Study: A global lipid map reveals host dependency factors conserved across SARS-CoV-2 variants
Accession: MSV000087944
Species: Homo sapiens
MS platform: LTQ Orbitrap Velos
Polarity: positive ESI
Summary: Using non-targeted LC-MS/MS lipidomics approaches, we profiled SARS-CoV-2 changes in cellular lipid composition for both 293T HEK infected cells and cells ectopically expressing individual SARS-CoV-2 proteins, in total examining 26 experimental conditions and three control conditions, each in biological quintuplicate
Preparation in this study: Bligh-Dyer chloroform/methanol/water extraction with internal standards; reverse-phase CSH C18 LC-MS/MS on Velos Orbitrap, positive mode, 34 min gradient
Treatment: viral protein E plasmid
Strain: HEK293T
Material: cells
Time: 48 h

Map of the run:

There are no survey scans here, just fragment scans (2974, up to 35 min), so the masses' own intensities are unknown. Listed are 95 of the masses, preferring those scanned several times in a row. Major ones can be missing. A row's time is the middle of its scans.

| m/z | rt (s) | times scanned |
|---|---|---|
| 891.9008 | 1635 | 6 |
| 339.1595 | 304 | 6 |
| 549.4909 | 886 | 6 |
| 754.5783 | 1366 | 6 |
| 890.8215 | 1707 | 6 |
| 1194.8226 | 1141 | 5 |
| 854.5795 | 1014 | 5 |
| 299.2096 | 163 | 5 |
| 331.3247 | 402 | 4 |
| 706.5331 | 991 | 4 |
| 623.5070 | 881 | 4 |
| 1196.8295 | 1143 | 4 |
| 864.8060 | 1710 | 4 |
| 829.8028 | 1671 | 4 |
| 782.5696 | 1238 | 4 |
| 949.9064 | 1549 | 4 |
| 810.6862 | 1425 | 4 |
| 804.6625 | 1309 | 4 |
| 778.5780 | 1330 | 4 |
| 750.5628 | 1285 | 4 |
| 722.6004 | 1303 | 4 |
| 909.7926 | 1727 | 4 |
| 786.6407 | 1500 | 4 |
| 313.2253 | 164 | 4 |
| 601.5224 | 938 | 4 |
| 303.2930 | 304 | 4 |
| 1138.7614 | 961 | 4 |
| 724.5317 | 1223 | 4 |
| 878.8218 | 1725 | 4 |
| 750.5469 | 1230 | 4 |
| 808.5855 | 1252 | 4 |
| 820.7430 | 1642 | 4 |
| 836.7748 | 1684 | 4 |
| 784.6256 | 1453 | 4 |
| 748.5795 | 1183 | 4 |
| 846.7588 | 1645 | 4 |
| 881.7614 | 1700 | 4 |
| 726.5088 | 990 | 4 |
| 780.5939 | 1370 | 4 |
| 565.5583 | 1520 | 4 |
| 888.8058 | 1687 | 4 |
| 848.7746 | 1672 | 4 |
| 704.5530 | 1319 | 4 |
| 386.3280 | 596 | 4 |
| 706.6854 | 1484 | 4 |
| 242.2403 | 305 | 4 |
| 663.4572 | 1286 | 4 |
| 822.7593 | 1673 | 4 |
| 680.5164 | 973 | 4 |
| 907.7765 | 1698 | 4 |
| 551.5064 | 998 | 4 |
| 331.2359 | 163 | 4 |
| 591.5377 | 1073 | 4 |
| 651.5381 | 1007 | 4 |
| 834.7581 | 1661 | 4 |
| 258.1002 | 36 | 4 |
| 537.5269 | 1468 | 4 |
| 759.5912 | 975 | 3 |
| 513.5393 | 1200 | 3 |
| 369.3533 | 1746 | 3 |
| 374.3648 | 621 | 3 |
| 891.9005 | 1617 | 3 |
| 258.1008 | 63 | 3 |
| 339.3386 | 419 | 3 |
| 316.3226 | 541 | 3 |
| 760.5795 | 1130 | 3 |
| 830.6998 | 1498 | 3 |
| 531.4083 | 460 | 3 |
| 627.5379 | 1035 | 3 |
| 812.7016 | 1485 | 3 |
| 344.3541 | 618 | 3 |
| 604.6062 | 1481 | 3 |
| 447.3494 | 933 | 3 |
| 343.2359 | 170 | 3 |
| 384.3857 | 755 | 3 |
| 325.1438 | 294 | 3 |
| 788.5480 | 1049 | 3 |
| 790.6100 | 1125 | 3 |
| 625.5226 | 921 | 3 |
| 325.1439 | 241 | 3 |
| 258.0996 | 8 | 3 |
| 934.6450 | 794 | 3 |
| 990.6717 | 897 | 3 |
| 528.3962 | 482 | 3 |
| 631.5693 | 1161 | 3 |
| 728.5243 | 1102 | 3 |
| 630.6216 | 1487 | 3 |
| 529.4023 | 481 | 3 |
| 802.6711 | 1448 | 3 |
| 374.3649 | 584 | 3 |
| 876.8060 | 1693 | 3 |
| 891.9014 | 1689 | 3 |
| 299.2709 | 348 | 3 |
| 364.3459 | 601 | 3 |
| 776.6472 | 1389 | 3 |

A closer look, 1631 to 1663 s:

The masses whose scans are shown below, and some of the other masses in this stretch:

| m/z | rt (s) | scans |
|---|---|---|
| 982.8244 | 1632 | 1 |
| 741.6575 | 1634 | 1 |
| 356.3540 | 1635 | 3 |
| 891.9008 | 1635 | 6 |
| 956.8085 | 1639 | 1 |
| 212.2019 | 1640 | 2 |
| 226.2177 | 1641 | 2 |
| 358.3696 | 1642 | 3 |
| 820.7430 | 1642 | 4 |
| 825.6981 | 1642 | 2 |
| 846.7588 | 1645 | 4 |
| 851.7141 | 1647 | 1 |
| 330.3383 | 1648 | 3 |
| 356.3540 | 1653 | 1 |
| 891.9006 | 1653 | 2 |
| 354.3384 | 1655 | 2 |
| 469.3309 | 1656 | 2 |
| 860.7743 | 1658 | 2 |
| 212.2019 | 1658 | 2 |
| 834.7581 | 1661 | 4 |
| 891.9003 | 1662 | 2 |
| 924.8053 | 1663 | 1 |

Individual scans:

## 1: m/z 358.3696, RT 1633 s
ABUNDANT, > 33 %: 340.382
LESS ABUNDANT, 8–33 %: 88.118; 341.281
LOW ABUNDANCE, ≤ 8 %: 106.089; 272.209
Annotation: Ion formula probably C22H48NO2+. Some main peaks are unassigned, so the spectrum may be mixed.

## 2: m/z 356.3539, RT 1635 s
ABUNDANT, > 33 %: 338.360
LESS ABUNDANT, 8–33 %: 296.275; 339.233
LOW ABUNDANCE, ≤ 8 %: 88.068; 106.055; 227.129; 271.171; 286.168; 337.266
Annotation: Ion formula C22H46NO2+; adduct and structure open. Some main peaks are unassigned, so the spectrum may be mixed.

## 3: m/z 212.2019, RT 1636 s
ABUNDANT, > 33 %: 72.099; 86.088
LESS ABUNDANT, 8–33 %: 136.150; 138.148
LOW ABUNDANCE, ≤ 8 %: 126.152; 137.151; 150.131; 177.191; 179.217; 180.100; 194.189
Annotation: Ion formula probably C13H26NO+. This scan alone may not settle the call. Some main peaks are unassigned, so the spectrum may be mixed.

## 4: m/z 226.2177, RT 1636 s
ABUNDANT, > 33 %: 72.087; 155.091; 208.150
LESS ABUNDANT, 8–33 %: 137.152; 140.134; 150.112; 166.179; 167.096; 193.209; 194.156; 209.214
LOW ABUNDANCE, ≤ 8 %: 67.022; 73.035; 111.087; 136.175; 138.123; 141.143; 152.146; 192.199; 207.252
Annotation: Ion formula probably C14H28NO+. This scan alone may not settle the call. Some main peaks are unassigned, so the spectrum may be mixed.

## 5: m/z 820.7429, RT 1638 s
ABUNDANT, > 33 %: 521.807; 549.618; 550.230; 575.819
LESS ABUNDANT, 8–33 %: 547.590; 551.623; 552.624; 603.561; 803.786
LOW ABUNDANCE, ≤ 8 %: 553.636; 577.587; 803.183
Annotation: Ion formula probably C51H98NO6+. Some main peaks are unassigned, so the spectrum may be mixed.

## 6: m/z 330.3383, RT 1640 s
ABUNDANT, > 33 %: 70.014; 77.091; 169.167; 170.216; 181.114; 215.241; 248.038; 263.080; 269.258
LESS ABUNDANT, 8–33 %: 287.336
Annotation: C20H44NO2+; most likely C20H40O2 as [M+NH4]+. No structure assigned. Some main peaks are unassigned, so the spectrum may be mixed.

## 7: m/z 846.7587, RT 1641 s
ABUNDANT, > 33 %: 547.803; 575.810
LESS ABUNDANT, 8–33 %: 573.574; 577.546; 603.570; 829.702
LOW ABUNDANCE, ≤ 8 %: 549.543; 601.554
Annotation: Ion formula C53H100NO6+; adduct and structure open. This scan alone may not settle the call. Some main peaks are unassigned, so the spectrum may be mixed.

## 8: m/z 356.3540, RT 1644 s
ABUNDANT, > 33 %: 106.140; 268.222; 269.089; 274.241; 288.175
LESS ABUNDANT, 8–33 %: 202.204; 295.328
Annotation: Ion formula C22H46NO2+; adduct and structure open. Some main peaks are unassigned, so the spectrum may be mixed.

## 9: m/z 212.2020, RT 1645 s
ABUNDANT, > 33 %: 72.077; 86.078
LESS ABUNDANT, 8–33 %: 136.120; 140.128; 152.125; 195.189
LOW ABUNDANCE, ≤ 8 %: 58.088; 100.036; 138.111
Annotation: Ion formula probably C13H26NO+. Some main peaks are unassigned, so the spectrum may be mixed.

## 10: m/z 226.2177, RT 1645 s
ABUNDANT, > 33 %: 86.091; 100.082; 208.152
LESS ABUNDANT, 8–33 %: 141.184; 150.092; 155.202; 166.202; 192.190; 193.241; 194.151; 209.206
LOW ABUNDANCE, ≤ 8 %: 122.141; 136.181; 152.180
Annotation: Ion formula probably C14H28NO+. This scan alone may not settle the call. Some main peaks are unassigned, so the spectrum may be mixed.

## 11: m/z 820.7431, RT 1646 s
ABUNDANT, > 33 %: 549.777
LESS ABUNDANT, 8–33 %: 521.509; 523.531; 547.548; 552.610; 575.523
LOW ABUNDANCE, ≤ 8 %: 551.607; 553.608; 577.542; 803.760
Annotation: Ion formula C51H98NO6+; adduct and structure open. This scan alone may not settle the call. Some main peaks are unassigned, so the spectrum may be mixed.

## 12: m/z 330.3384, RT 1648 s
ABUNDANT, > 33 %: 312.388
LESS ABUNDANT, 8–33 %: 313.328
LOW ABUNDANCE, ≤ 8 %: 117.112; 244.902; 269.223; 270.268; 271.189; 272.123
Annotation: Ion formula C20H44NO2+; adduct and structure open. This scan alone may not settle the call. Some main peaks are unassigned, so the spectrum may be mixed.

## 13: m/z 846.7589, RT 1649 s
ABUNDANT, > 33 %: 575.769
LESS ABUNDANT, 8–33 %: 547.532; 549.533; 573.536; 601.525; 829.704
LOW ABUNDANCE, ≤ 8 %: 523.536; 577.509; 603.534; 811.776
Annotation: Ion formula probably C53H100NO6+. Some main peaks are unassigned, so the spectrum may be mixed.

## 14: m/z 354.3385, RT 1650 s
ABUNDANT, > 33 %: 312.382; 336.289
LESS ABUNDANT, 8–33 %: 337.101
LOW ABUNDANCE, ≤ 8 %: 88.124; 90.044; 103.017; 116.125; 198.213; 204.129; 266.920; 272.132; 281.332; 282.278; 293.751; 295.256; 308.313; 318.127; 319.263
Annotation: Ion formula probably C22H44NO2+. Some main peaks are unassigned, so the spectrum may be mixed.

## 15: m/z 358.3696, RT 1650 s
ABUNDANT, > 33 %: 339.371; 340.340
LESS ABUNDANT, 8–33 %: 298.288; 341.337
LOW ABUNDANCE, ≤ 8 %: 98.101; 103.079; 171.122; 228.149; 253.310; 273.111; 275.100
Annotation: Ion formula probably C22H48NO2+. This scan alone may not settle the call.

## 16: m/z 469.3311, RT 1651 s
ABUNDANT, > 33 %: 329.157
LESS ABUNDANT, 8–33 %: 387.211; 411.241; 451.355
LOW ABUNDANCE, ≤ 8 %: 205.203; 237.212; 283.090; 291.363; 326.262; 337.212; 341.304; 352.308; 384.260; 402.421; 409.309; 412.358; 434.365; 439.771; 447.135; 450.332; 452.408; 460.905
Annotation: Ion formula probably C28H46NaO4+. This scan alone may not settle the call. Some main peaks are unassigned, so the spectrum may be mixed.

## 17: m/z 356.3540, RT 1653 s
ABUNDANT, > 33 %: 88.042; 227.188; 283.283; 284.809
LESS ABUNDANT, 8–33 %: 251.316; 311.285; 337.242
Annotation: Ion formula C22H46NO2+; adduct and structure open.

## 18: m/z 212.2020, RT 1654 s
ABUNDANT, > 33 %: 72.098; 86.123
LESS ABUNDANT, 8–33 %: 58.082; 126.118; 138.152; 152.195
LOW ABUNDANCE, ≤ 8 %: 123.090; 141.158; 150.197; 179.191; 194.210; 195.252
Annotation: Ion formula probably C13H26NO+. Some main peaks are unassigned, so the spectrum may be mixed.

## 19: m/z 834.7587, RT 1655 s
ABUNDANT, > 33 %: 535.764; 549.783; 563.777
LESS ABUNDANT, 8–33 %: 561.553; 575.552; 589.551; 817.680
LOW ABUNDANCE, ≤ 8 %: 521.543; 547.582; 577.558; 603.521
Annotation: Ion formula C52H100NO6+; adduct and structure open. This scan alone may not settle the call. Some main peaks are unassigned, so the spectrum may be mixed.

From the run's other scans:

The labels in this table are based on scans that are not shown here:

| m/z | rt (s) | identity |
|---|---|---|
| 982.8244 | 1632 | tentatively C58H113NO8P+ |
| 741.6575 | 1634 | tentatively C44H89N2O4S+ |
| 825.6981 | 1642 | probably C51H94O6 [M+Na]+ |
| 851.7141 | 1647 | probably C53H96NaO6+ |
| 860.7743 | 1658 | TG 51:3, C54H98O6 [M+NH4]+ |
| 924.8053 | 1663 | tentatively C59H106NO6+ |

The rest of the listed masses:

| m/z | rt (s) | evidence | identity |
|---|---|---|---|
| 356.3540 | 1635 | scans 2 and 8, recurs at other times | probably C22H46NO2+ (the spectrum may be mixed) (perhaps background, or a peak's tail) |
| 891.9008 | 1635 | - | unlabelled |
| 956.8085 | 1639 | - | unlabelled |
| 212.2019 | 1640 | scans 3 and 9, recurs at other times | tentatively C13H26NO+ (the spectrum may be mixed) (perhaps background, or a peak's tail) |
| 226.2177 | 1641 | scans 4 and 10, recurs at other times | tentatively C14H28NO+ (the spectrum may be mixed) (perhaps background, or a peak's tail) |
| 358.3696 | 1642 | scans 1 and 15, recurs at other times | tentatively C22H48NO2+ (the spectrum may be mixed) (perhaps background, or a peak's tail) |
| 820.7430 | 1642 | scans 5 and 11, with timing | probably [M+NH4]+ of the molecule that gives 825.6981 (C51H94O6) |
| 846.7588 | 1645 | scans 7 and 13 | probably C53H100NO6+ (the spectrum may be mixed) |
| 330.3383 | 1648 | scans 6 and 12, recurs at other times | probably C20H40O2 [M+NH4]+ (the spectrum may be mixed) (perhaps background, or a peak's tail) |
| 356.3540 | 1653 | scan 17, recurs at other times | probably C22H46NO2+ (perhaps background, or a peak's tail) |
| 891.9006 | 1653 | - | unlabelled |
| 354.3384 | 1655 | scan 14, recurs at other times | tentatively C22H44NO2+ (the spectrum may be mixed) (perhaps background, or a peak's tail) |
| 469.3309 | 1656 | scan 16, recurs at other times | tentatively C28H46NaO4+ (the spectrum may be mixed) (perhaps background, or a peak's tail) |
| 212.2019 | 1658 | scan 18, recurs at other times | tentatively C13H26NO+ (the spectrum may be mixed) (perhaps background, or a peak's tail) |
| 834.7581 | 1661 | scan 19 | probably C52H100NO6+ (the spectrum may be mixed) |
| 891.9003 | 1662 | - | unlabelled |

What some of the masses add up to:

- At 1642 s, 2 masses probably come from one molecule, C51H94O6: 825.6981 [M+Na]+ and 820.7430 [M+NH4]+.